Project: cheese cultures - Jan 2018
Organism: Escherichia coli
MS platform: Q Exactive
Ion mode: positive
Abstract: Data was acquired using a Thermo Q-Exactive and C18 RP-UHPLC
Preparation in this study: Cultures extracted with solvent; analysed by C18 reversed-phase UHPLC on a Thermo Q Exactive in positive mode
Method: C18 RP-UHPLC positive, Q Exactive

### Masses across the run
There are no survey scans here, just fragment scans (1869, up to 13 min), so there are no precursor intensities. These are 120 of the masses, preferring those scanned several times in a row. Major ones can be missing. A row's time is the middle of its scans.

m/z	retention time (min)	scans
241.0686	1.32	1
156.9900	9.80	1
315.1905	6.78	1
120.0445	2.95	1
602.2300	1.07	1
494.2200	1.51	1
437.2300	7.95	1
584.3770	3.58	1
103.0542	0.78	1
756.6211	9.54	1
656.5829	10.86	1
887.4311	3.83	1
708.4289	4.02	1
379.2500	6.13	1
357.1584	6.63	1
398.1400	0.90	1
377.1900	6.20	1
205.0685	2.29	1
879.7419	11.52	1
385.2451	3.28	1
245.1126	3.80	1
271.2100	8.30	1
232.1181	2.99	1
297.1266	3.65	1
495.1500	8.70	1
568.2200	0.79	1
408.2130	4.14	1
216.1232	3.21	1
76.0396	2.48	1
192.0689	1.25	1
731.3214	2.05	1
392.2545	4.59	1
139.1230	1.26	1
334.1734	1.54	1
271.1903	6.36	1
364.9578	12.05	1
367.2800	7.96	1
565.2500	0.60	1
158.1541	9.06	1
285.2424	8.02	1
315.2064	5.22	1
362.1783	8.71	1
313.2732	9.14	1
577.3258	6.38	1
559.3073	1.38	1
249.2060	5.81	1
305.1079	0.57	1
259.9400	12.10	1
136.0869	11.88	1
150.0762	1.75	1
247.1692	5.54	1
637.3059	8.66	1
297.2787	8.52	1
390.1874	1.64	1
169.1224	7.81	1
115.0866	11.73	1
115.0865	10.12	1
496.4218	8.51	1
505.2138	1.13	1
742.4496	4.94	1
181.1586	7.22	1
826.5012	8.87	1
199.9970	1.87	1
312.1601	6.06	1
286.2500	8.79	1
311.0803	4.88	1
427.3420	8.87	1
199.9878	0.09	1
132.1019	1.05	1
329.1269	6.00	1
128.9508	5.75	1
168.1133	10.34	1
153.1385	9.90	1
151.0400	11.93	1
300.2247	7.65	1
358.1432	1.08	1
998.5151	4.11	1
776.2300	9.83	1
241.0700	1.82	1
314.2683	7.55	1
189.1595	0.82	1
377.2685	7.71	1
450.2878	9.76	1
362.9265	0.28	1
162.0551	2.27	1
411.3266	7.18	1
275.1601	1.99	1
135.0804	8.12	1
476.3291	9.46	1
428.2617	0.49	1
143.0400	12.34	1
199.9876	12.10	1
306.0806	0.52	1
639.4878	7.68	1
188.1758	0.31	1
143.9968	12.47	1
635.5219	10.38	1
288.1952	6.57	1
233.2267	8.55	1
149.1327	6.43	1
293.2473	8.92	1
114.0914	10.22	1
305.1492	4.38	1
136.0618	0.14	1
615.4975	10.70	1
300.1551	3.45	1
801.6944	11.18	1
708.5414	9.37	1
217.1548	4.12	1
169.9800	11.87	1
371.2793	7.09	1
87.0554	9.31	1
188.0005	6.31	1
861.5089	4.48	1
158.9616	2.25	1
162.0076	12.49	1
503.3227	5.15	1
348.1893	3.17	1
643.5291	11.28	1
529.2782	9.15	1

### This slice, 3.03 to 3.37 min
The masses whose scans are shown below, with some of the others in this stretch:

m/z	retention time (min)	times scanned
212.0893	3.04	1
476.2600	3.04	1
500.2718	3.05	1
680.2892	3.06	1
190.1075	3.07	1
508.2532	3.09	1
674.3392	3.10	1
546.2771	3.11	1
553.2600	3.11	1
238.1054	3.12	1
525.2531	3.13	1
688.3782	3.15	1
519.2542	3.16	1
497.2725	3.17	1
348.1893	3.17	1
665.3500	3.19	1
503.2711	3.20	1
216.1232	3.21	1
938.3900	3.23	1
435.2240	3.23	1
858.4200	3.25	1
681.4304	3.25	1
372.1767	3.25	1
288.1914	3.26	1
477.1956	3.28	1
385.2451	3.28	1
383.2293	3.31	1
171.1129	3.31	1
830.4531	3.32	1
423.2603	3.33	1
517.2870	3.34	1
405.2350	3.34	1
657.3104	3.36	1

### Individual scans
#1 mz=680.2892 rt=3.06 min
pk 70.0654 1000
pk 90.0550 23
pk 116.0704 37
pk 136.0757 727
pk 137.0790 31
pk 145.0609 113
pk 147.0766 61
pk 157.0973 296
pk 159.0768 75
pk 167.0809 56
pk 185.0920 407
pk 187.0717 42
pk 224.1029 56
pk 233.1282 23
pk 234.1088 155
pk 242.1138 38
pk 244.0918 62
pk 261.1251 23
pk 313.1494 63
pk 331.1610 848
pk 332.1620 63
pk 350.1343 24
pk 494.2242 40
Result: Likely formula C29H41N7O12 ([M+H]+, ion C29H42N7O12+). Estimated probability 0.97. Likely class: Polypeptides.
Annotated peaks: 313.1494: C12H25O9+; 234.1088: C8H16N3O5+; 224.1029: C10H14N3O3+; 187.0717: C7H11N2O4+; 185.0920: C8H13N2O3+; 167.0809: C8H11N2O2+; 159.0768: C6H11N2O3+; 157.0973: C7H13N2O2+; 147.0766: C5H11N2O3+; 145.0609: C5H9N2O3+; 136.0757: C8H10NO+; 70.0654: C4H8N+

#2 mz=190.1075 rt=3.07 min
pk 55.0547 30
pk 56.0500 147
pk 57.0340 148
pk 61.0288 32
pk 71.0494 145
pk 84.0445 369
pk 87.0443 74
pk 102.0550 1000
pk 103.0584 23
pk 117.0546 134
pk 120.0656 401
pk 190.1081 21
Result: Composition C8H16NO4+; not identified further. Estimated probability 1.00.
Annotated peaks: 190.1081: precursor; 120.0656: C4H10NO3+ (C4H6O lost); 117.0546: C5H9O3+ (C3H7NO lost); 102.0550: C4H8NO2+ (C4H8O2 lost); 87.0443: C4H7O2+; 84.0445: C4H6NO+; 71.0494: C4H7O+; 57.0340: C3H5O+; 56.0500: C3H6N+

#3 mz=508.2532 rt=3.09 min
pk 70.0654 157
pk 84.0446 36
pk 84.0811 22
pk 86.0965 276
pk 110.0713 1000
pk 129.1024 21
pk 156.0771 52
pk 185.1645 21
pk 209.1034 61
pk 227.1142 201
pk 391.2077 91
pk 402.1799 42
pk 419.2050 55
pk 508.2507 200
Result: Likely formula C22H33N7O7 ([M+H]+, ion C22H34N7O7+). Estimated probability 0.95.
Annotated peaks: 508.2507: precursor; 419.2050: C19H27N6O5+ (C3H7NO2 lost); 391.2077: C18H27N6O4+; 227.1142: C9H15N4O3+; 209.1034: C9H13N4O2+; 156.0771: C6H10N3O2+; 110.0713: C5H8N3+; 86.0965: C5H12N+; 70.0654: C4H8N+
Candidates for C22H33N7O7 [M+H]+, with the chance of each: CCC(C)C(NC(=O)CNC(=O)C1CCC(=O)N1)C(=O)NC(Cc1cnc[nH]1)C(=O)NC(C)C(=O)O (in silico) (0.21); not listed (0.79)

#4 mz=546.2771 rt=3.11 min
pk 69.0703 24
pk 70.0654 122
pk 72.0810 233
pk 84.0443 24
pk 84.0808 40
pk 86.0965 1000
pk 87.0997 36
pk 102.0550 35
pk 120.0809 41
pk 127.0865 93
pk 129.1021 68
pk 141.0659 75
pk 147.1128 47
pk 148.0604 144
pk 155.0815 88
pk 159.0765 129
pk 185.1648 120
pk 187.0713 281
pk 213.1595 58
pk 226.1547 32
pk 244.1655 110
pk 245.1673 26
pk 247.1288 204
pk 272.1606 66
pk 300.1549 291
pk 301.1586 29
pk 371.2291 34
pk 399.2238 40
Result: Likely formula C23H39N5O10 ([M+H]+, ion C23H40N5O10+). Estimated probability 0.96. Likely class: Carboxylic acids and derivatives.
Annotated peaks: 300.1549: C13H22N3O5+; 272.1606: C12H22N3O4+; 247.1288: C10H19N2O5+; 244.1655: C11H22N3O3+; 213.1595: C11H21N2O2+; 187.0713: C7H11N2O4+; 185.1648: C10H21N2O+; 159.0765: C6H11N2O3+; 155.0815: C7H11N2O2+; 148.0604: C5H10NO4+; 147.1128: C6H15N2O2+; 141.0659: C6H9N2O2+; 129.1021: C6H13N2O+; 127.0865: C6H11N2O+; 120.0809: C8H10N+; 86.0965: C5H12N+; 84.0808: C5H10N+; 72.0810: C4H10N+; 70.0654: C4H8N+
Candidates for C23H39N5O10 [M+H]+, with the chance of each: CCC(C)C(NC(=O)C(CCC(=O)O)NC(=O)CN)C(=O)NC(C(=O)NC(CCC(=O)O)C(=O)O)C(C)C (in silico) (0.13); not listed (0.87)

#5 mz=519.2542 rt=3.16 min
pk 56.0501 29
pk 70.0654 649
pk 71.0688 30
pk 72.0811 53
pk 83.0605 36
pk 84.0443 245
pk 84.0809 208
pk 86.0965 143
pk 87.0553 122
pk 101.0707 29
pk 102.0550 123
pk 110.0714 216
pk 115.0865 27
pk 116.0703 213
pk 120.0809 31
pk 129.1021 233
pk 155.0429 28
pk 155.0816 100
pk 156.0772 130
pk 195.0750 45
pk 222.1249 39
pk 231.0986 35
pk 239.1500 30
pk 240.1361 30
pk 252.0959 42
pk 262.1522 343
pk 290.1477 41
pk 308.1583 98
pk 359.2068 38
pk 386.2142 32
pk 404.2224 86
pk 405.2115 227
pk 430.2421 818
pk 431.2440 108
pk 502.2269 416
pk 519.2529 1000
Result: Likely formula C22H36N6O7 ([M+Na]+, ion C22H36N6NaO7+). Estimated probability 0.97. Likely class: Polypeptides.
Annotated peaks: 519.2529: precursor; 502.2269: C22H33N5NaO7+ (NH3 lost); 430.2421: C20H33N5NaO4+ (C2H3NO3 lost); 405.2115: C18H30N4NaO5+; 308.1583: C13H23N3NaO4+; 290.1477: C13H21N3NaO3+; 252.0959: C9H15N3NaO4+; 222.1249: C14H17NNa+; 156.0772: C6H10N3O2+; 155.0816: C7H11N2O2+; 129.1021: C6H13N2O+; 116.0703: C5H10NO2+; 110.0714: C5H8N3+; 102.0550: C4H8NO2+; 87.0553: C3H7N2O+; 86.0965: C5H12N+; 84.0809: C5H10N+; 84.0443: C4H6NO+; 83.0605: C4H7N2+; 72.0811: C4H10N+; 70.0654: C4H8N+

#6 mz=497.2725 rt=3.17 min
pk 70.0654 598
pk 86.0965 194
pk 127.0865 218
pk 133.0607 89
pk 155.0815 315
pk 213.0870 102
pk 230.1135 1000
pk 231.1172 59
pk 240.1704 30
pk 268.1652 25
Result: Comes out with scan 5, and together they fit one molecule, C22H36N6O7, as [M+Na]+ there and [M+H]+ here. [M+H]+ of C22H36N6O7; a weak lead is CCC(C)C(NC(=O)C1CCCN1C(=O)CN)C(=O)N1CCCC1C(=O)NC(CC(N)=O)C(=O)O or something close to it. Estimated probability 0.52. Likely class: Polypeptides.
Annotated peaks: 230.1135: C9H16N3O4+; 213.0870: C9H13N2O4+; 155.0815: C7H11N2O2+; 133.0607: C4H9N2O3+; 127.0865: C6H11N2O+; 86.0965: C5H12N+; 70.0654: C4H8N+
Candidates for C22H36N6O7 [M+H]+, with the chance of each: CCC(C)C(NC(=O)C1CCCN1C(=O)CN)C(=O)N1CCCC1C(=O)NC(CC(N)=O)C(=O)O (0.20); CC(C)CC(NC(=O)C1CCCN1C(=O)CN)C(=O)N1CCCC1C(=O)NC(CC(N)=O)C(=O)O (in silico) (0.06); not listed (0.74)

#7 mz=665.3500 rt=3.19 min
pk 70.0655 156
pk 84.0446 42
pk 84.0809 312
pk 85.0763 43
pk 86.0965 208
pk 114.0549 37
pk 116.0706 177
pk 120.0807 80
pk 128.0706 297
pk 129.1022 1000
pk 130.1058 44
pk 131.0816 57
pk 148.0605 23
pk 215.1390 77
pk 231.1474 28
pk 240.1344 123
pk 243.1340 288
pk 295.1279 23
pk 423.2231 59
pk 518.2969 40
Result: Likely formula C31H48N6O10 ([M+H]+, ion C31H49N6O10+). Estimated probability 0.94. Likely class: Carboxylic acids and derivatives.
Annotated peaks: 243.1340: C11H19N2O4+; 240.1344: C11H18N3O3+; 215.1390: C10H19N2O3+; 131.0816: C5H11N2O2+; 129.1022: C6H13N2O+; 128.0706: C6H10NO2+; 120.0807: C8H10N+; 116.0706: C5H10NO2+; 86.0965: C5H12N+; 85.0763: C4H9N2+; 84.0809: C5H10N+; 84.0446: C4H6NO+; 70.0655: C4H8N+
Candidates for C31H48N6O10 [M+H]+, with the chance of each: CCC(C)C(NC(=O)C(N)CCC(=O)O)C(=O)NC(CCC(=O)O)C(=O)NC(CCCCN)C(=O)NC(Cc1ccccc1)C(=O)O (in silico) (0.21); not listed (0.79)

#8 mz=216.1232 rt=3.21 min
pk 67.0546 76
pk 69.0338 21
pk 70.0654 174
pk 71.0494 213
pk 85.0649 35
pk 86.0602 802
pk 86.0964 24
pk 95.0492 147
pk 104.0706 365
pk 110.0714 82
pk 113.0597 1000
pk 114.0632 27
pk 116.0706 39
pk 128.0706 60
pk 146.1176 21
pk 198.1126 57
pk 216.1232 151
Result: Composition C10H18NO4+; not identified further. Estimated probability 1.00.
Annotated peaks: 216.1232: precursor; 198.1126: C10H16NO3+ (H2O lost); 128.0706: C6H10NO2+ (C4H8O2 lost); 113.0597: C6H9O2+; 104.0706: C4H10NO2+; 95.0492: C6H7O+; 86.0602: C4H8NO+; 71.0494: C4H7O+; 70.0654: C4H8N+; 67.0546: C5H7+

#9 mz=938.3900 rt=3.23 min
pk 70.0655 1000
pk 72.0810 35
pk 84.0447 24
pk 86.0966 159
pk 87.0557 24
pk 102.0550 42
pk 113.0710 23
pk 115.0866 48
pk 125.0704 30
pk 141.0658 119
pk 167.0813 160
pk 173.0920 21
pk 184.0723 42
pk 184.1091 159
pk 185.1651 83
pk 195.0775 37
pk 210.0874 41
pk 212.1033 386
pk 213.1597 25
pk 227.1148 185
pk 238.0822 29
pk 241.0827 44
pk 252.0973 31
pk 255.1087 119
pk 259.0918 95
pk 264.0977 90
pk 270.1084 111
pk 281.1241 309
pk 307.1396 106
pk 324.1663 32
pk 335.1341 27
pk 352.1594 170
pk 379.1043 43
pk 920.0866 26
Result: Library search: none. No formula scored well. Fragments with one fitting formula: 141.0658 C6H9N2O2+, 86.0966 C5H12N+, 70.0655 C4H8N+. Possible markers: 70.0655 (proline immonium).

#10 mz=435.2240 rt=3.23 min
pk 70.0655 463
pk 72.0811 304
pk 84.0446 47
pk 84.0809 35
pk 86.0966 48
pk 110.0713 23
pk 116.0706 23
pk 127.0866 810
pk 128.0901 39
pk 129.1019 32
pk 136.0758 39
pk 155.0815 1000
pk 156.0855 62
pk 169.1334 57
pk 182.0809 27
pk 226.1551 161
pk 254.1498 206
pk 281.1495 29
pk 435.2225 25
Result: Likely formula C21H30N4O6 ([M+H]+, ion C21H31N4O6+). Estimated probability 1.00. Likely class: Polypeptides.
Annotated peaks: 435.2225: precursor; 254.1498: C12H20N3O3+; 226.1551: C11H20N3O2+; 169.1334: C9H17N2O+; 155.0815: C7H11N2O2+; 127.0866: C6H11N2O+; 86.0966: C5H12N+; 84.0446: C4H6NO+; 72.0811: C4H10N+; 70.0655: C4H8N+
Candidates for C21H30N4O6 [M+H]+, with the chance of each: CC(C)C(NC(=O)C1CCCN1C(=O)CN)C(=O)NC(Cc1ccc(O)cc1)C(=O)O (in silico) (0.21); not listed (0.79)

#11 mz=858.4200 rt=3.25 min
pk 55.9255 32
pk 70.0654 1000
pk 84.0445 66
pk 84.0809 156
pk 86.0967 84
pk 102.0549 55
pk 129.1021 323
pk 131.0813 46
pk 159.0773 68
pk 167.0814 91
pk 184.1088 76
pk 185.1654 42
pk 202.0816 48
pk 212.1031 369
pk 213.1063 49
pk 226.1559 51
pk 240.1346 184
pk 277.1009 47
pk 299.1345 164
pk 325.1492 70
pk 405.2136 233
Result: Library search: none. No formula scored well. Fragments with one fitting formula: 167.0814 C8H11N2O2+, 129.1021 C6H13N2O+, 102.0549 C4H8NO2+, 86.0967 C5H12N+, 84.0809 C5H10N+, 84.0445 C4H6NO+, 70.0654 C4H8N+. Possible markers: 84.0809 (lysine or pipecolate immonium), 70.0654 (proline immonium).

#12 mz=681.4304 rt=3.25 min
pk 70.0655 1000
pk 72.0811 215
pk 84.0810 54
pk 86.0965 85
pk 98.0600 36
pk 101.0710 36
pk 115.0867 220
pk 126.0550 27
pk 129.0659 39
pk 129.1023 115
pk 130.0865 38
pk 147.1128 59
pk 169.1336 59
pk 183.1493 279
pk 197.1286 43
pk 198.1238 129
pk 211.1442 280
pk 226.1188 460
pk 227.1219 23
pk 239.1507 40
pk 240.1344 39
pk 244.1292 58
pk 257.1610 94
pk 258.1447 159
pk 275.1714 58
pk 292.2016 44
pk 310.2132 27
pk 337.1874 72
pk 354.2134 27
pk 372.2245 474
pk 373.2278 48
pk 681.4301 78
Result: Likely formula C32H56N8O8 ([M+H]+, ion C32H57N8O8+). Estimated probability 0.98.
Annotated peaks: 681.4301: precursor; 372.2245: C16H30N5O5+; 292.2016: C16H26N3O2+; 275.1714: C11H23N4O4+; 258.1447: C11H20N3O4+; 257.1610: C11H21N4O3+; 244.1292: C10H18N3O4+; 239.1507: C11H19N4O2+; 226.1188: C10H16N3O3+; 211.1442: C11H19N2O2+; 198.1238: C9H16N3O2+; 197.1286: C10H17N2O2+; 183.1493: C10H19N2O+; 169.1336: C9H17N2O+; 147.1128: C6H15N2O2+; 129.1023: C6H13N2O+; 115.0867: C5H11N2O+; 86.0965: C5H12N+; 84.0810: C5H10N+; 72.0811: C4H10N+; 70.0655: C4H8N+
Candidates for C32H56N8O8 [M+H]+, with the chance of each: CC(C)CC(N)C(=O)N1CCCC1C(=O)NC(C(=O)N1CCCC1C(=O)NC(CCC(N)=O)C(=O)NC(CCCCN)C(=O)O)C(C)C (0.08); CCC(C)C(NC(=O)C1CCCN1C(=O)C(N)C(C)C)C(=O)N1CCCC1C(=O)NC(CCC(N)=O)C(=O)NC(CCCCN)C(=O)O (in silico) (0.03); not listed (0.89)

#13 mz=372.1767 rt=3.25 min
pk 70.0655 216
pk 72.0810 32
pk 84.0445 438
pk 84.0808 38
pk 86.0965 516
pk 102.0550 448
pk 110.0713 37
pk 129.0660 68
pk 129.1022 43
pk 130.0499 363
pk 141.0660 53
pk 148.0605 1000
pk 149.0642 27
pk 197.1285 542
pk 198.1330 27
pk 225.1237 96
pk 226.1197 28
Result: Likely formula C16H25N3O7 ([M+H]+, ion C16H26N3O7+). Estimated probability 0.93. Likely class: Polypeptides.
Annotated peaks: 225.1237: C11H17N2O3+; 197.1285: C10H17N2O2+; 148.0605: C5H10NO4+; 141.0660: C6H9N2O2+; 130.0499: C5H8NO3+; 129.1022: C6H13N2O+; 129.0660: C5H9N2O2+; 102.0550: C4H8NO2+; 86.0965: C5H12N+; 84.0445: C4H6NO+; 70.0655: C4H8N+
Candidates, with the chance of each: CC(C)CC(NC(=O)C1CCC(=O)N1)C(=O)NC(CCC(=O)O)C(=O)O as [M+H]+ (in silico) (0.15); Glu-Leu-Glu, CC(C)CC(NC(=O)C(N)CCC(=O)O)C(=O)NC(CCC(=O)O)C(=O)O as [M+H-H2O]+ (0.10); not listed (0.75)

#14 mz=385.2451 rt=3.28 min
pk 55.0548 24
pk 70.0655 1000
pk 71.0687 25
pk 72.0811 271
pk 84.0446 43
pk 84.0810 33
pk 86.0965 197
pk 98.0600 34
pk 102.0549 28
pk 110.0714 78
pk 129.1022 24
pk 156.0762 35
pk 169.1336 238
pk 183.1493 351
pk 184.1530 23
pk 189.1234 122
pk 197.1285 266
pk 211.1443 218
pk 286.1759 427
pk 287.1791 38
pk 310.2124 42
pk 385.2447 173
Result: Likely formula C18H32N4O5 ([M+H]+, ion C18H33N4O5+). Estimated probability 1.00. Likely class: Polypeptides.
Annotated peaks: 385.2447: precursor; 310.2124: C16H28N3O3+ (C2H5NO2 lost); 286.1759: C13H24N3O4+ (C5H9NO lost); 211.1443: C11H19N2O2+; 197.1285: C10H17N2O2+; 189.1234: C8H17N2O3+; 183.1493: C10H19N2O+; 169.1336: C9H17N2O+; 110.0714: C5H8N3+; 86.0965: C5H12N+; 84.0446: C4H6NO+; 72.0811: C4H10N+; 70.0655: C4H8N+
Candidates for C18H32N4O5 [M+H]+, with the chance of each: CC(C)CC(NC(=O)C1CCCN1C(=O)C(N)C(C)C)C(=O)NCC(=O)O (in silico) (0.14); CCC(C)C(NC(=O)C1CCCN1C(=O)C(N)C(C)C)C(=O)NCC(=O)O (in silico) (0.05); not listed (0.81)

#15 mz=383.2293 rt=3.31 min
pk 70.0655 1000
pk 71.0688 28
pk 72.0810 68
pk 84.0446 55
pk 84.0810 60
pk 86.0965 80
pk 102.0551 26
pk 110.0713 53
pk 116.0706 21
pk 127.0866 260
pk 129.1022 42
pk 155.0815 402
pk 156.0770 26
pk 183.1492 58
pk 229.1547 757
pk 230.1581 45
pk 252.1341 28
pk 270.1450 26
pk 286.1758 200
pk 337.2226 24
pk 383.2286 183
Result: Likely formula C18H30N4O5 ([M+H]+, ion C18H31N4O5+). Estimated probability 0.99.
Annotated peaks: 383.2286: precursor; 286.1758: C13H24N3O4+ (C5H7NO lost); 229.1547: C11H21N2O3+; 183.1492: C10H19N2O+; 155.0815: C7H11N2O2+; 129.1022: C6H13N2O+; 127.0866: C6H11N2O+; 110.0713: C5H8N3+; 86.0965: C5H12N+; 84.0810: C5H10N+; 84.0446: C4H6NO+; 72.0810: C4H10N+; 70.0655: C4H8N+
Candidates for C18H30N4O5 [M+H]+, with the chance of each: CCC(C)C(NC(=O)C1CCCN1C(=O)CNC(=O)C1CCCN1)C(=O)O (in silico) (0.13); CC(C)CC(NC(=O)C1CCCN1C(=O)CNC(=O)C1CCCN1)C(=O)O (in silico) (0.05); not listed (0.82)

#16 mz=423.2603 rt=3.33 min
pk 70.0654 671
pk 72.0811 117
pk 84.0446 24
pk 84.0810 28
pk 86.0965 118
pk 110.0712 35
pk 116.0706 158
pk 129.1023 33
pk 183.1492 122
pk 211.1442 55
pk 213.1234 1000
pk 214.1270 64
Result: Likely formula C21H34N4O5 ([M+H]+, ion C21H35N4O5+). Estimated probability 0.96. Likely class: Polypeptides.
Annotated peaks: 213.1234: C10H17N2O3+; 211.1442: C11H19N2O2+; 183.1492: C10H19N2O+; 116.0706: C5H10NO2+; 86.0965: C5H12N+; 72.0811: C4H10N+; 70.0654: C4H8N+
Candidates for C21H34N4O5 [M+H]+, with the chance of each: CC(C)CC(NC(=O)C1CCCN1)C(=O)N1CCCC1C(=O)N1CCCC1C(=O)O (in silico) (0.07); CCC(C)C(NC(=O)C1CCCN1)C(=O)N1CCCC1C(=O)N1CCCC1C(=O)O (in silico) (0.06); not listed (0.87)

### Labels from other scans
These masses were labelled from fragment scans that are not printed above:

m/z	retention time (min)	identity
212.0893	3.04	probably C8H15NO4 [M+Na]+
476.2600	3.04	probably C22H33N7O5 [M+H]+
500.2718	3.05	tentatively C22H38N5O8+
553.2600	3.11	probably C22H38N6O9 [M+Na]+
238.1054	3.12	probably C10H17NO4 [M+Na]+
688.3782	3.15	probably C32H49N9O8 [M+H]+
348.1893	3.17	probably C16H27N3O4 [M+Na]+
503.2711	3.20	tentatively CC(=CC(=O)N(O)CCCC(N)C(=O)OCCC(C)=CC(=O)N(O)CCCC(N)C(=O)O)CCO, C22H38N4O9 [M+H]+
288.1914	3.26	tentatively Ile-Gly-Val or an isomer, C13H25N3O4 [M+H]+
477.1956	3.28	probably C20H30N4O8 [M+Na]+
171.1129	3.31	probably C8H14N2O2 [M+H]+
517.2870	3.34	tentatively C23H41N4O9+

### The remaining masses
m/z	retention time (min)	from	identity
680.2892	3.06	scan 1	probably C29H41N7O12 [M+H]+
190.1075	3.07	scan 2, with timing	probably [M+H]+ of the molecule that gives 212.0893 (C8H15NO4)
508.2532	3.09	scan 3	probably C22H33N7O7 [M+H]+
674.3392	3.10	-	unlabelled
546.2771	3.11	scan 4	probably C23H39N5O10 [M+H]+
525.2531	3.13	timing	probably [M+Na]+ of the molecule that gives 503.2711 (C22H38N4O9)
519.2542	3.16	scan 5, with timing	probably [M+Na]+ of the molecule that gives 497.2725 (C22H36N6O7)
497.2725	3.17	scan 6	tentatively CCC(C)C(NC(=O)C1CCCN1C(=O)CN)C(=O)N1CCCC1C(=O)NC(CC(N)=O)C(=O)O or an isomer, C22H36N6O7 [M+H]+
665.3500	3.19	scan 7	probably C31H48N6O10 [M+H]+
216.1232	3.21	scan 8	C10H18NO4+
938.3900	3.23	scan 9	unlabelled
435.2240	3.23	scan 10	probably C21H30N4O6 [M+H]+
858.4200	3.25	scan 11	unlabelled
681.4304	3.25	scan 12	probably C32H56N8O8 [M+H]+
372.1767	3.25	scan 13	probably C16H25N3O7 [M+H]+
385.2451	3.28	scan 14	probably C18H32N4O5 [M+H]+
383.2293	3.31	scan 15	probably C18H30N4O5 [M+H]+
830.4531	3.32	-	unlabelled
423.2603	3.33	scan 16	probably C21H34N4O5 [M+H]+
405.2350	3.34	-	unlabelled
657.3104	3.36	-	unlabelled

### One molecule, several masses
- At 3.04 min, 2 masses probably come from one molecule, C8H15NO4: 212.0893 [M+Na]+ and 190.1075 [M+H]+.
- At 3.17 min, 2 masses probably come from one molecule, tentatively CCC(C)C(NC(=O)C1CCCN1C(=O)CN)C(=O)N1CCCC1C(=O)NC(CC(N)=O)C(=O)O or an isomer (C22H36N6O7): 497.2725 [M+H]+ and 519.2542 [M+Na]+.
- At 3.20 min, 2 masses probably come from one molecule, tentatively CC(=CC(=O)N(O)CCCC(N)C(=O)OCCC(C)=CC(=O)N(O)CCCC(N)C(=O)O)CCO (C22H38N4O9): 503.2711 [M+H]+ and 525.2531 [M+Na]+.